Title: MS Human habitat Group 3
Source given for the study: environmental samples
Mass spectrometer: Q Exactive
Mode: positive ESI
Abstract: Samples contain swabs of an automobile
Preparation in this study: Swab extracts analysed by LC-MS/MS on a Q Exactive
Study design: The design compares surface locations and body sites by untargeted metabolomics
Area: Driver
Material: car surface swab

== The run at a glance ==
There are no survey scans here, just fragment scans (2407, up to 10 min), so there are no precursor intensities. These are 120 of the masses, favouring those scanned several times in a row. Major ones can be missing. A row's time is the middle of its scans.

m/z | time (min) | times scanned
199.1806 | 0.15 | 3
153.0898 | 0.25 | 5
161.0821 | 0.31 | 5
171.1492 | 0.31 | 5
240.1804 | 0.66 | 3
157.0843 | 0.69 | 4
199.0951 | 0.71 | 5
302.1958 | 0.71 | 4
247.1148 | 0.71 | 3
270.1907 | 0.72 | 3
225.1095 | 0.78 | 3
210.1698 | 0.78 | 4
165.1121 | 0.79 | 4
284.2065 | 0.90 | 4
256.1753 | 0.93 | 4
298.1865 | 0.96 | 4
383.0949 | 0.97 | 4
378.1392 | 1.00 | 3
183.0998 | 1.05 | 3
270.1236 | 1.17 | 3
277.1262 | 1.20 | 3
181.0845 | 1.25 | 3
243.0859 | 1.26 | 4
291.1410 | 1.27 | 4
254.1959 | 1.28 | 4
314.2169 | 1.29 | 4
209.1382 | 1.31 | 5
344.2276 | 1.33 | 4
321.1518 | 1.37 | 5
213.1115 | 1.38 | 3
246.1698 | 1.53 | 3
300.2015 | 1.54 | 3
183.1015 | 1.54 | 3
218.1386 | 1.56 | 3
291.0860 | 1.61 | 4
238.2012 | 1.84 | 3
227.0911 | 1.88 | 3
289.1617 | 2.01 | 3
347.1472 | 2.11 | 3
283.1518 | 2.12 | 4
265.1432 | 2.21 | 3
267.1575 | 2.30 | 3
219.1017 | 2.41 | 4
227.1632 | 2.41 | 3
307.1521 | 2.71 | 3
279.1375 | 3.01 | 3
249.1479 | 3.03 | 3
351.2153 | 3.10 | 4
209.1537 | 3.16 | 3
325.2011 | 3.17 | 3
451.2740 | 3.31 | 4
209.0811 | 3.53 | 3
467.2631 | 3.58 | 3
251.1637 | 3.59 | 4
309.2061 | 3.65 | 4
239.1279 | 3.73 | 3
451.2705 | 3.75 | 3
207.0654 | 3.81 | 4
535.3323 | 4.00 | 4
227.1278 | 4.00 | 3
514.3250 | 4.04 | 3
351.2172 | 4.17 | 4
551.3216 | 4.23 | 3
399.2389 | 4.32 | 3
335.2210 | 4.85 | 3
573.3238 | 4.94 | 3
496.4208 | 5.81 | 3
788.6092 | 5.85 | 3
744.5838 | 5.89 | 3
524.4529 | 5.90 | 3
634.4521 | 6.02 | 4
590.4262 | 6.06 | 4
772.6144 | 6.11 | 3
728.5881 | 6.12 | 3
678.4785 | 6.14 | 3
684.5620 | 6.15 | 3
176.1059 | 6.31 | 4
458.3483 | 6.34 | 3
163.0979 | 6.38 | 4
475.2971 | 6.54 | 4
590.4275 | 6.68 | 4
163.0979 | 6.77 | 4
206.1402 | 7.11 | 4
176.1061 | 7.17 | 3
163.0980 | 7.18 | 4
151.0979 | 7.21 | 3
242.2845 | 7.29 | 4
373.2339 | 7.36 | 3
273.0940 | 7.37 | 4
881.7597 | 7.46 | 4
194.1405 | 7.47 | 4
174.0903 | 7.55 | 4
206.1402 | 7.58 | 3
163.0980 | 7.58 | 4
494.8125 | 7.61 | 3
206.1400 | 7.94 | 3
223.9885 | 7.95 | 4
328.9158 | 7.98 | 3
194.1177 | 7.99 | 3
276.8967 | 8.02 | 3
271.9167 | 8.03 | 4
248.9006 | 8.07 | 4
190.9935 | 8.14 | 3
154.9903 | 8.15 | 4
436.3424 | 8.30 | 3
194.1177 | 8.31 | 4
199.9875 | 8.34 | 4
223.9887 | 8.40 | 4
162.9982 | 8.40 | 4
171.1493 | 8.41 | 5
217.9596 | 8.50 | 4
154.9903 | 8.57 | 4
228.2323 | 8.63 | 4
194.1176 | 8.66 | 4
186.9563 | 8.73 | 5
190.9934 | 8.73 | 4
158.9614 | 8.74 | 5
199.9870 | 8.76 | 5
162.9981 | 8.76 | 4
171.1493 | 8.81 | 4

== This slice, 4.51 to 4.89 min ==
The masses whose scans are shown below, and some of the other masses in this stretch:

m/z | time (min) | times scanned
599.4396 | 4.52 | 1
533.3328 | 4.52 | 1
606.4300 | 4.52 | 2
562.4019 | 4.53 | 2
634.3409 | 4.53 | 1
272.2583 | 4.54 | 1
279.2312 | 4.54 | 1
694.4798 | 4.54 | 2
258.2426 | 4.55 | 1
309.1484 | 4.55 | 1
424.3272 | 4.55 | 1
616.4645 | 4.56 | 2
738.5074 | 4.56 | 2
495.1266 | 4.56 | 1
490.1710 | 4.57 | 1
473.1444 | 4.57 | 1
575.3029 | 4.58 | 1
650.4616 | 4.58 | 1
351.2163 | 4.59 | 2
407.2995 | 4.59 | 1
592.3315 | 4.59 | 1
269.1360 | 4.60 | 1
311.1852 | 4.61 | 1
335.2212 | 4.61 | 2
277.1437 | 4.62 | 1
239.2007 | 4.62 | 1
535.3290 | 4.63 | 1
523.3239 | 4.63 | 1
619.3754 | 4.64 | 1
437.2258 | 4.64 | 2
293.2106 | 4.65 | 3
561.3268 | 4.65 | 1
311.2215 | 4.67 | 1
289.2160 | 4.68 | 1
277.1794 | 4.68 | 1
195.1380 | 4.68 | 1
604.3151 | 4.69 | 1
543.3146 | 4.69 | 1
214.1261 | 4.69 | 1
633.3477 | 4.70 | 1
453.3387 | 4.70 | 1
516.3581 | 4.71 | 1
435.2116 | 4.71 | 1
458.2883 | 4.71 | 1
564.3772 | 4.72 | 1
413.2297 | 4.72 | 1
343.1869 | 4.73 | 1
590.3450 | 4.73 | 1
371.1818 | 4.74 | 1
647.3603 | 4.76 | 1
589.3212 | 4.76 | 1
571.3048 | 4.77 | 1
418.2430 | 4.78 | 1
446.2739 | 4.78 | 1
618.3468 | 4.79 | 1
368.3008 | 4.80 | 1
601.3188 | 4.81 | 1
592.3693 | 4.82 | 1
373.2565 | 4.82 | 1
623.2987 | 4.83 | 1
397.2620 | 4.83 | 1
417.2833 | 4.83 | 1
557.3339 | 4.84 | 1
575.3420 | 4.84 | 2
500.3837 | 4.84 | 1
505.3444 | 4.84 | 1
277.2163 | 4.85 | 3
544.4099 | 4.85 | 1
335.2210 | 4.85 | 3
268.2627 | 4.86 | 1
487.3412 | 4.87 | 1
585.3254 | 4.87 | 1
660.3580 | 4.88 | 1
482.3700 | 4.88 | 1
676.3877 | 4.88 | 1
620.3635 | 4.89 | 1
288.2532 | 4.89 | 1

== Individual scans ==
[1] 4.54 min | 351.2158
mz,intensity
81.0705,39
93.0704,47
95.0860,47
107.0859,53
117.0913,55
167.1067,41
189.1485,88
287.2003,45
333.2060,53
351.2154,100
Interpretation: Ion formula C20H31O5+; adduct and structure open. Confidence 1.00.
Peak assignments: 81.0705: C6H9+ | 93.0704: C7H9+ | 95.0860: C7H11+ | 107.0859: C8H11+ | 117.0913: C6H13O2+ | 167.1067: C10H15O2+ | 189.1485: C10H21O3+ | 287.2003: C19H27O2+ | 333.2060: C20H29O4+ | 351.2154: precursor

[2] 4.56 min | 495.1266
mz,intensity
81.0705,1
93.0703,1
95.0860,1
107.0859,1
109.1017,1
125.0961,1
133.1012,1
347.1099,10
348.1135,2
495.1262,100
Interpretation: Likely formula C24H24O10 ([M+Na]+, ion C24H24NaO10+). Another ion of the same compound would help confirm this. Confidence 0.75.
Peak assignments: 81.0705: C6H9+ | 93.0703: C7H9+ | 95.0860: C7H11+ | 107.0859: C8H11+ | 109.1017: C8H13+ | 125.0961: C8H13O+ | 133.1012: C10H13+ | 347.1099: C16H20NaO7+ | 495.1262: precursor

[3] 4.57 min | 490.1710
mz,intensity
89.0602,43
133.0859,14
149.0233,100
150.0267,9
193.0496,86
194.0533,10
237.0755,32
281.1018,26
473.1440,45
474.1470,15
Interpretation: Comes out with scan 2, and the two masses fit one molecule, C24H24O10, as [M+Na]+ there and [M+NH4]+ here. The ion is then C24H28NO10+.
Peak assignments: 89.0602: C4H9O2+ | 133.0859: C6H13O3+ | 149.0233: C8H5O3+ | 193.0496: C10H9O4+ | 237.0755: C12H13O5+ | 281.1018: C14H17O6+ | 473.1440: C24H25O10+

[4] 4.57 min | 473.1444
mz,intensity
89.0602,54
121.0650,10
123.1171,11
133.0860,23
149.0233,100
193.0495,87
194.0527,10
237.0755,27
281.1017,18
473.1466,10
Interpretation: Comes out with scan 2, and the two masses fit one molecule, C24H24O10, as [M+Na]+ there and [M+H]+ here. Tentatively O=C1OCCOCCOC(=O)c2ccccc2C(=O)OCCOCCOC(=O)c2ccccc21 or a related isomer (C24H24O10, [M+H]+). Confidence 0.50.
Chance of each structure for C24H24O10 [M+H]+: O=C1OCCOCCOC(=O)c2ccccc2C(=O)OCCOCCOC(=O)c2ccccc21 (0.43) | O=C1OCCOCCOC(=O)c2ccc(cc2)C(=O)OCCOCCOC(=O)c2ccc1cc2 (0.10) | other (0.47)
Peak assignments: 89.0602: C4H9O2+ | 121.0650: C8H9O+ | 123.1171: C9H15+ | 133.0860: C6H13O3+ | 149.0233: C8H5O3+ | 193.0495: C10H9O4+ | 237.0755: C12H13O5+ | 281.1017: C14H17O6+ | 473.1466: precursor

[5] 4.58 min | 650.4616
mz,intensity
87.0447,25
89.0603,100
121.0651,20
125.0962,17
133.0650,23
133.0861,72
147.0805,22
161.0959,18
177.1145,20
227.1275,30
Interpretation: Formula candidates: C37H64NO8+ 0.75. Under C37H64NO8+: peaks explained: 227.1275 C12H19O4+, 161.0959 C11H13O+, 147.0805 C10H11O+, 133.0650 C9H9O+, 125.0962 C8H13O+, 121.0651 C8H9O+, 87.0447 C4H7O2+. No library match.

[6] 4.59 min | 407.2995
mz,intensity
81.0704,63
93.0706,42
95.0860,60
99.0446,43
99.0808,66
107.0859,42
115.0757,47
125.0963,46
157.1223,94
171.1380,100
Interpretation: Tentative composition C21H43O7+. Another ion of the same compound would help confirm this. Confidence 0.52.
Peak assignments: 81.0704: C6H9+ | 93.0706: C7H9+ | 95.0860: C7H11+ | 99.0446: C5H7O2+ | 99.0808: C6H11O+ | 107.0859: C8H11+ | 115.0757: C6H11O2+ | 125.0963: C8H13O+ | 157.1223: C9H17O2+ | 171.1380: C10H19O2+

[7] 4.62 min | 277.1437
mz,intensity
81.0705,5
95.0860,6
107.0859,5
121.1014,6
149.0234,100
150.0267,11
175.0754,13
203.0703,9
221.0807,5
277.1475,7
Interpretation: Ion formula C16H21O4+; adduct and structure open. Confidence 1.00.
Peak assignments: 81.0705: C6H9+ | 95.0860: C7H11+ | 107.0859: C8H11+ | 121.1014: C9H13+ | 149.0234: C8H5O3+ | 175.0754: C11H11O2+ | 203.0703: C12H11O3+ | 221.0807: C12H13O4+

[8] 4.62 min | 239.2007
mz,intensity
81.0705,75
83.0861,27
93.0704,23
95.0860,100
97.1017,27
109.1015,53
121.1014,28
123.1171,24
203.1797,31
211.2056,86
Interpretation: Ion formula C15H27O2+; adduct and structure open. Confidence 1.00.
Peak assignments: 81.0705: C6H9+ | 83.0861: C6H11+ | 93.0704: C7H9+ | 95.0860: C7H11+ | 97.1017: C7H13+ | 109.1015: C8H13+ | 121.1014: C9H13+ | 123.1171: C9H15+ | 203.1797: C15H23+ | 211.2056: C14H27O+

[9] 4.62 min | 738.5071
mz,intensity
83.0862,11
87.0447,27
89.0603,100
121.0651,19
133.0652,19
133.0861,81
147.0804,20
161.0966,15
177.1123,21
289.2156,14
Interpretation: Fragments with one fitting formula: 133.0861 C6H13O3+, 121.0651 C8H9O+, 89.0603 C4H9O2+, 87.0447 C4H7O2+, 83.0862 C6H11+. Formula: undetermined. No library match.

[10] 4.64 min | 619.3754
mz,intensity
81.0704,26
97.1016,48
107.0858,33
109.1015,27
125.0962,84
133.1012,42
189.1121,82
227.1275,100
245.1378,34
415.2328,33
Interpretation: Fragments with one fitting formula: 133.1012 C10H13+, 125.0962 C8H13O+, 109.1015 C8H13+, 107.0858 C8H11+, 97.1016 C7H13+, 81.0704 C6H9+. Formula: undetermined. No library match.

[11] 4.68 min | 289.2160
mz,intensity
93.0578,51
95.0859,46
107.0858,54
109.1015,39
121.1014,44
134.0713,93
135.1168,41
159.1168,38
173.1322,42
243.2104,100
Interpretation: Mass differences fit CH2O2 to 243.2104. Fragments with one fitting formula: 173.1322 C13H17+, 159.1168 C12H15+, 135.1168 C10H15+, 121.1014 C9H13+, 109.1015 C8H13+, 107.0858 C8H11+, 95.0859 C7H11+. Formula: undetermined. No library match.

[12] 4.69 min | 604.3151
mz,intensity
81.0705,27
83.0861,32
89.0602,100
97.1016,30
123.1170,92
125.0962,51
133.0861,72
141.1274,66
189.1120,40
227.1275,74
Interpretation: Fragments with one fitting formula: 141.1274 C9H17O+, 133.0861 C6H13O3+, 125.0962 C8H13O+, 123.1170 C9H15+, 97.1016 C7H13+, 89.0602 C4H9O2+, 83.0861 C6H11+, 81.0705 C6H9+. Formula candidates: C29H50NO10S+ 0.30. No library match.

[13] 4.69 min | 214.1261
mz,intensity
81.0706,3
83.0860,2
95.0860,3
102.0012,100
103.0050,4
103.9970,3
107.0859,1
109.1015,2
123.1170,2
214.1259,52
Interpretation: Ion formula C11H20NOS+; adduct and structure open. Confidence 1.00.
Peak assignments: 102.0012: C3H4NOS+ | 214.1259: precursor

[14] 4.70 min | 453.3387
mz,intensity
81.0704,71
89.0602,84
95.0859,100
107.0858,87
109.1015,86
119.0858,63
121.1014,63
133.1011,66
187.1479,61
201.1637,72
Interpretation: Ion formula C30H45O3+; adduct and structure open. Confidence 1.00.
Peak assignments: 81.0704: C6H9+ | 95.0859: C7H11+ | 107.0858: C8H11+ | 109.1015: C8H13+ | 119.0858: C9H11+ | 121.1014: C9H13+ | 133.1011: C10H13+ | 187.1479: C14H19+ | 201.1637: C15H21+

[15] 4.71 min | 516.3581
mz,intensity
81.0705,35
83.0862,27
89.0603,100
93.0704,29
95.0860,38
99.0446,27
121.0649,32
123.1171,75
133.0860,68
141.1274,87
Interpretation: Fragments with one fitting formula: 141.1274 C9H17O+, 133.0860 C6H13O3+, 123.1171 C9H15+, 121.0649 C8H9O+, 99.0446 C5H7O2+, 95.0860 C7H11+, 93.0704 C7H9+, 89.0603 C4H9O2+, 83.0862 C6H11+, 81.0705 C6H9+. Formula: undetermined. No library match.

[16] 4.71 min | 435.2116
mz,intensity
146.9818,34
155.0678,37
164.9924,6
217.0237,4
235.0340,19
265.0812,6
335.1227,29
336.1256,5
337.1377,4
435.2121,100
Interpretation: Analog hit: a known compound | CCCCOCCOP(=O)(OCCOCCCC)OCCOCCC(C)O | [M+Na]+ | delta -2.0157 | -H2. That gives C18H37O8P ([M+Na]+). The scaffold is a hypothesis.
Peak assignments: 146.9818: C2H5NaO4P+ | 155.0678: C6H12NaO3+ | 164.9924: C2H7NaO5P+ | 217.0237: C6H11NaO5P+ | 235.0340: C6H13NaO6P+ | 335.1227: C12H25NaO7P+ | 337.1377: C12H27NaO7P+ | 435.2121: precursor

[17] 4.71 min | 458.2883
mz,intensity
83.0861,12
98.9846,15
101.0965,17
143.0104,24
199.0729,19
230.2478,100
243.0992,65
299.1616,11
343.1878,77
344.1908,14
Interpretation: Fragments with one fitting formula: 101.0965 C6H13O+, 83.0861 C6H11+. Formula: undetermined. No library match.

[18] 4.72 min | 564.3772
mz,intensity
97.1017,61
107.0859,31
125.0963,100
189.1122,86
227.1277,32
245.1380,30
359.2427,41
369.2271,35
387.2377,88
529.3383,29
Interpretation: Likely formula C28H50O10 ([M+NH4]+, ion C28H54NO10+). Confidence 0.96.
Peak assignments: 97.1017: C7H13+ | 107.0859: C8H11+ | 125.0963: C8H13O+ | 189.1122: C9H17O4+ | 227.1277: C12H19O4+ | 245.1380: C12H21O5+ | 359.2427: C19H35O6+ | 387.2377: C20H35O7+ | 529.3383: C28H49O9+

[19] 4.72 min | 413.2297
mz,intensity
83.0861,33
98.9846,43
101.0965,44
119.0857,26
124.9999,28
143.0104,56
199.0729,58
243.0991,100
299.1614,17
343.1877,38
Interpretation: Comes out with scan 16, and the two masses fit one molecule, C18H37O8P, as [M+Na]+ there and [M+H]+ here. So this ion is probably C18H38O8P+.
Peak assignments: 83.0861: C6H11+ | 98.9846: H4O4P+ | 101.0965: C6H13O+ | 119.0857: C9H11+ | 124.9999: C2H6O4P+ | 143.0104: C2H8O5P+ | 199.0729: C6H16O5P+ | 243.0991: C8H20O6P+ | 299.1614: C12H28O6P+ | 343.1877: C14H32O7P+

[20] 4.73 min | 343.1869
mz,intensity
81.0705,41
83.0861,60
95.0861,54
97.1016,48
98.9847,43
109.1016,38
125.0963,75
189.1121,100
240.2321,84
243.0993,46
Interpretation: Tentative composition C17H23N6O2+. This spectrum alone may not be enough to confirm it. Confidence 0.58.
Chance of each structure for C17H22N6O2 [M+H]+: NC(N)=NCCCC1NC(=O)C(Cc2c[nH]c3ccccc23)NC1=O (0.30) | other (0.70)
Peak assignments: 81.0705: C6H9+ | 83.0861: C6H11+ | 95.0861: C7H11+ | 97.1016: C7H13+ | 109.1016: C8H13+ | 125.0963: C8H13O+ | 243.0993: C11H11N6O+

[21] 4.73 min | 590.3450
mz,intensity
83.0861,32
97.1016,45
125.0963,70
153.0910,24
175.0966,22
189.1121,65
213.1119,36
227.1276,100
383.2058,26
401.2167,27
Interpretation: Fragments with one fitting formula: 125.0963 C8H13O+, 97.1016 C7H13+, 83.0861 C6H11+. Formula: undetermined. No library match.

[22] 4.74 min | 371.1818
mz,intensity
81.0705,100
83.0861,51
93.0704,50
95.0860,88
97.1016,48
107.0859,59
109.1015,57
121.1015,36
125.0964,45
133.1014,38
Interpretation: Tentative composition C20H28NaO5+. Confidence 0.59.
Peak assignments: 81.0705: C6H9+ | 83.0861: C6H11+ | 93.0704: C7H9+ | 95.0860: C7H11+ | 97.1016: C7H13+ | 107.0859: C8H11+ | 109.1015: C8H13+ | 121.1015: C9H13+ | 125.0964: C8H13O+ | 133.1014: C10H13+

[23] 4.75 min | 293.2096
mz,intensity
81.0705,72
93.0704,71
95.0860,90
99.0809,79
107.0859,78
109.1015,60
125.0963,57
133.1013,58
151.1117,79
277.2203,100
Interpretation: Fragments with one fitting formula: 151.1117 C10H15O+, 133.1013 C10H13+, 125.0963 C8H13O+, 109.1015 C8H13+, 107.0859 C8H11+, 99.0809 C6H11O+, 95.0860 C7H11+, 93.0704 C7H9+, 81.0705 C6H9+. Formula: undetermined. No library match.

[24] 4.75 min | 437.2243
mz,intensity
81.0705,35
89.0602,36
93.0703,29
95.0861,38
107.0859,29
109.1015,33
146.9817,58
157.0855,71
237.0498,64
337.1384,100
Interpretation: Fragments with one fitting formula: 109.1015 C8H13+, 107.0859 C8H11+, 95.0861 C7H11+, 93.0703 C7H9+, 89.0602 C4H9O2+, 81.0705 C6H9+. Formula: undetermined. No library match.

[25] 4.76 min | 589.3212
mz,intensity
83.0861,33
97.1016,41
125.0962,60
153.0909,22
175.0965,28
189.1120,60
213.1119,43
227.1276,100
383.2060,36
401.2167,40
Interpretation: Tentative composition C29H49O12+.
Peak assignments: 83.0861: C6H11+ | 97.1016: C7H13+ | 125.0962: C8H13O+ | 153.0909: C9H13O2+ | 175.0965: C8H15O4+ | 189.1120: C9H17O4+ | 213.1119: C11H17O4+ | 227.1276: C12H19O4+ | 383.2060: C20H31O7+ | 401.2167: C20H33O8+

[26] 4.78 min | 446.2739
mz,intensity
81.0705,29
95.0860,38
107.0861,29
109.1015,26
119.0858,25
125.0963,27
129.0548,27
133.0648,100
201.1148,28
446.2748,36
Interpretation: Tentative composition C22H40NO8+. This scan alone may not settle the call. Confidence 0.73.
Peak assignments: 81.0705: C6H9+ | 95.0860: C7H11+ | 107.0861: C8H11+ | 109.1015: C8H13+ | 119.0858: C9H11+ | 125.0963: C8H13O+ | 129.0548: C6H9O3+ | 133.0648: C9H9O+ | 201.1148: C13H15NO+• | 446.2748: precursor

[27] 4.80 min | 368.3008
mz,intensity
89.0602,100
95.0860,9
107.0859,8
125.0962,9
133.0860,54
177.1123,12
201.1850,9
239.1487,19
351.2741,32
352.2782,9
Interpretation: Tentatively 3,6,9,12,15-Pentaoxatricosan-1-ol, CCCCCCCCOCCOCCOCCOCCOCCO or a related isomer (C18H38O6, [M+NH4]+). Confidence 0.50.
Chance of each structure for C18H38O6 [M+NH4]+: 3,6,9,12,15-Pentaoxatricosan-1-ol, CCCCCCCCOCCOCCOCCOCCOCCO (0.36) | other (0.64)
Peak assignments: 89.0602: C4H9O2+ | 95.0860: C7H11+ | 107.0859: C8H11+ | 125.0962: C8H13O+ | 133.0860: C6H13O3+ | 177.1123: C8H17O4+ | 201.1850: C12H25O2+ | 239.1487: C10H23O6+ | 351.2741: C18H39O6+

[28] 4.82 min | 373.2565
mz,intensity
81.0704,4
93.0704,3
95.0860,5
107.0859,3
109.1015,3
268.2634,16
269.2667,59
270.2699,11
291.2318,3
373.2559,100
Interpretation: Appears at about the same time as scan 27, and together they fit one molecule, C18H38O6, as [M+NH4]+ there and [M+Na]+ here. The ion is then C18H38NaO6+.

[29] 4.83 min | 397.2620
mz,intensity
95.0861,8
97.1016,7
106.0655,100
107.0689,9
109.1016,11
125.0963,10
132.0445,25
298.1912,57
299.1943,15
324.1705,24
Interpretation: Likely formula C23H32N4O2 ([M+H]+, ion C23H33N4O2+). Confidence 0.78.
Chance of each structure for C23H32N4O2 [M+H]+: CCCCNC(=O)Nc1ccc(Cc2ccc(NC(=O)NCCCC)cc2)cc1 (0.43) | CC(C)CNC(=O)Nc1ccc(Cc2ccc(NC(=O)NCC(C)C)cc2)cc1 (0.05) | other (0.52)
Peak assignments: 95.0861: C7H11+ | 97.1016: C7H13+ | 106.0655: C7H8N+ | 109.1016: C8H13+ | 125.0963: C8H13O+ | 132.0445: C8H6NO+ | 298.1912: C18H24N3O+ | 324.1705: C19H22N3O2+

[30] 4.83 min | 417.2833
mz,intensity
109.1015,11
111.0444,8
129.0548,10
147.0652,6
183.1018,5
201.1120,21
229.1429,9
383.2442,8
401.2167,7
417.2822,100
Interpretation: Likely formula C20H42O7 ([M+Na]+, ion C20H42NaO7+). Another ion of the same compound would help confirm this. Confidence 0.80.
Peak assignments: 109.1015: C8H13+ | 111.0444: C6H7O2+ | 129.0548: C6H9O3+ | 147.0652: C6H11O4+ | 183.1018: C10H15O3+ | 201.1120: C10H17O4+ | 229.1429: C12H21O4+ | 417.2822: precursor

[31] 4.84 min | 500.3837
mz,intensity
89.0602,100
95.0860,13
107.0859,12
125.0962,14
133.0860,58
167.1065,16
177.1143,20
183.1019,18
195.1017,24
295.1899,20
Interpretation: Fragments with one fitting formula: 133.0860 C6H13O3+, 125.0962 C8H13O+, 107.0859 C8H11+, 95.0860 C7H11+, 89.0602 C4H9O2+. Formula: undetermined. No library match.

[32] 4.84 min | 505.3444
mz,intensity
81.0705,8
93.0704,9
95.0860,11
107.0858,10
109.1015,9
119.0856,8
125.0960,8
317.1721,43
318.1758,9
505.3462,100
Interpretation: Fragments with one fitting formula: 125.0960 C8H13O+, 119.0856 C9H11+, 109.1015 C8H13+, 107.0858 C8H11+, 95.0860 C7H11+, 93.0704 C7H9+, 81.0705 C6H9+. Formula: undetermined. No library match.

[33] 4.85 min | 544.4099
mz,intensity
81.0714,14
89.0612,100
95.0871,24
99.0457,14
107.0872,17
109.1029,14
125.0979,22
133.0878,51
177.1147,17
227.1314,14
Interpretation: Formula: undetermined. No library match.

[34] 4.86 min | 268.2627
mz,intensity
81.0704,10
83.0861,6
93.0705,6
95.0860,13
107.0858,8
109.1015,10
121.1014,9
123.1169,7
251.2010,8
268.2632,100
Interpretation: Formula candidates: C17H34NO+ 0.52. Under C17H34NO+: fragment formulas: 123.1169 C9H15+, 121.1014 C9H13+, 109.1015 C8H13+, 107.0858 C8H11+, 95.0860 C7H11+, 93.0705 C7H9+, 83.0861 C6H11+, 81.0704 C6H9+. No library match.

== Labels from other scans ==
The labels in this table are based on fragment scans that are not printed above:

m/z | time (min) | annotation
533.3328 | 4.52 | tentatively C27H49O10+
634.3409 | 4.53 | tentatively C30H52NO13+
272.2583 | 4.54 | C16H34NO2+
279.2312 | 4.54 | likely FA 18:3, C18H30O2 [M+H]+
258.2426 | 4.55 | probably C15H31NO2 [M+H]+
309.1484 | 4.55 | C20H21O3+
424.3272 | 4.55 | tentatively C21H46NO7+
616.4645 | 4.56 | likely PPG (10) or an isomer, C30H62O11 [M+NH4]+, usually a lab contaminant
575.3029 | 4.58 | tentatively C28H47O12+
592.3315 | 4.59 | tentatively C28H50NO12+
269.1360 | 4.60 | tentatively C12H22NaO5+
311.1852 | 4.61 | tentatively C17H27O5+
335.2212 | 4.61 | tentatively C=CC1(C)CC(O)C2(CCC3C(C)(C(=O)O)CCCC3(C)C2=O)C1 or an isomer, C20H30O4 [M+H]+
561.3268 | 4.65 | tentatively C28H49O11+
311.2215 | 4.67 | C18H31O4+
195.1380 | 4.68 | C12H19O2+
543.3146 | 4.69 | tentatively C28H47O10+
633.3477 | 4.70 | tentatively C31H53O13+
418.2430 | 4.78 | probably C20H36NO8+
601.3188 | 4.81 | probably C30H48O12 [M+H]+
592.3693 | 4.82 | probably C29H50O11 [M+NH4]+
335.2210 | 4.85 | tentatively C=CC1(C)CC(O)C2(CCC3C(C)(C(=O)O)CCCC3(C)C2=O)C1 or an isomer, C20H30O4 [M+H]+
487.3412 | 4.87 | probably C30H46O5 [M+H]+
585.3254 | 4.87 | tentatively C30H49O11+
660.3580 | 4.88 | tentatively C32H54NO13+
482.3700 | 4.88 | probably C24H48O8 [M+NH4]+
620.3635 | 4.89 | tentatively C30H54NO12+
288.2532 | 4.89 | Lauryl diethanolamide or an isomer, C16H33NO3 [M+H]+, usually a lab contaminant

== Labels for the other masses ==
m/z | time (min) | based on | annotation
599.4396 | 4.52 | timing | probably [M+H]+ of the molecule that gives 616.4645 (likely PPG (10) or an isomer), usually a lab contaminant
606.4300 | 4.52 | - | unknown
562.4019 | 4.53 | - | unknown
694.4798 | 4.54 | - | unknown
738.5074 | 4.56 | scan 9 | unknown
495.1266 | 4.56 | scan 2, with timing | probably [M+Na]+ of the molecule that gives 473.1444 (C24H24O10), usually a lab contaminant
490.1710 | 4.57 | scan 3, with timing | probably [M+NH4]+ of the molecule that gives 473.1444 (C24H24O10), usually a lab contaminant
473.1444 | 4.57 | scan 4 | tentatively O=C1OCCOCCOC(=O)c2ccccc2C(=O)OCCOCCOC(=O)c2ccccc21 or an isomer, C24H24O10 [M+H]+, usually a lab contaminant
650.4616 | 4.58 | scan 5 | unknown
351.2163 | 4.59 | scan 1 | C20H31O5+
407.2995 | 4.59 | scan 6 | tentatively C21H43O7+
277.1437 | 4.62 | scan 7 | C16H21O4+
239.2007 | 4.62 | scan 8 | C15H27O2+
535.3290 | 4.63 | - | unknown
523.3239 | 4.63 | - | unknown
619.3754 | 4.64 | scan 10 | unknown
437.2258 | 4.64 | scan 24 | unknown
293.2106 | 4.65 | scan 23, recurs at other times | unknown (perhaps background, or a peak's tail)
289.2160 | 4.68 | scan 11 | unknown
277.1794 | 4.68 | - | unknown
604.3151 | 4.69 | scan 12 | unknown
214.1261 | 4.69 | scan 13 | C11H20NOS+
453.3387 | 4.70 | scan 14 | C30H45O3+
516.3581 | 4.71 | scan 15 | unknown
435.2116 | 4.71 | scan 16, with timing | probably [M+Na]+ of the molecule that gives 413.2297 (C18H37O8P)
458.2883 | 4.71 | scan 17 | unknown
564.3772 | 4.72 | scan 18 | probably C28H50O10 [M+NH4]+
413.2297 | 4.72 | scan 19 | probably C18H37O8P [M+H]+
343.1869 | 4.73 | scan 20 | tentatively C17H23N6O2+
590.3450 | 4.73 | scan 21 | unknown
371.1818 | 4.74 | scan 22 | tentatively C20H28NaO5+
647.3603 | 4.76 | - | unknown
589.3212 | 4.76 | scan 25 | tentatively C29H49O12+
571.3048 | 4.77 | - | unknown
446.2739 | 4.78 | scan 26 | tentatively C22H40NO8+
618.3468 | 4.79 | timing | probably [M+NH4]+ of the molecule that gives 601.3188 (C30H48O12)
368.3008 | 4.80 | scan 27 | tentatively 3,6,9,12,15-Pentaoxatricosan-1-ol or an isomer, C18H38O6 [M+NH4]+, usually a lab contaminant
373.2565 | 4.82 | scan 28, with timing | probably [M+Na]+ of the molecule that gives 368.3008 (tentatively 3,6,9,12,15-Pentaoxatricosan-1-ol or an isomer), usually a lab contaminant
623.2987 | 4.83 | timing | probably [M+Na]+ of the molecule that gives 601.3188 (C30H48O12)
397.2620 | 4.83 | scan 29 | probably C23H32N4O2 [M+H]+
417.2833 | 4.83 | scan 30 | probably C20H42O7 [M+Na]+
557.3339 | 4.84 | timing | probably [M+H-H2O]+ of the molecule that gives 592.3693 (C29H50O11)
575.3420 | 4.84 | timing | probably [M+H]+ of the molecule that gives 592.3693 (C29H50O11)
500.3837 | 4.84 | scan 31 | unknown
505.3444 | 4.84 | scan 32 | unknown
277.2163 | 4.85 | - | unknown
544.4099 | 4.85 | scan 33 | unknown
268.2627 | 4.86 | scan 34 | unknown
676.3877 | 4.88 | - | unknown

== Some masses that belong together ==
- At 4.56 min, 2 masses probably come from one molecule, likely PPG (10) or an isomer (C30H62O11), usually a lab contaminant: 616.4645 [M+NH4]+ and 599.4396 [M+H]+.
- At 4.57 min, 3 masses probably come from one molecule, tentatively O=C1OCCOCCOC(=O)c2ccccc2C(=O)OCCOCCOC(=O)c2ccccc21 or an isomer (C24H24O10), usually a lab contaminant: 473.1444 [M+H]+, 495.1266 [M+Na]+ and 490.1710 [M+NH4]+.
- At 4.72 min, 2 masses probably come from one molecule, C18H37O8P: 413.2297 [M+H]+ and 435.2116 [M+Na]+.
- At 4.80 min, 2 masses probably come from one molecule, tentatively 3,6,9,12,15-Pentaoxatricosan-1-ol or an isomer (C18H38O6), usually a lab contaminant: 368.3008 [M+NH4]+ and 373.2565 [M+Na]+.
- At 4.81 min, 3 masses probably come from one molecule, C30H48O12: 601.3188 [M+H]+, 623.2987 [M+Na]+ and 618.3468 [M+NH4]+.
- At 4.82 min, 3 masses probably come from one molecule, C29H50O11: 592.3693 [M+NH4]+, 575.3420 [M+H]+ and 557.3339 [M+H-H2O]+.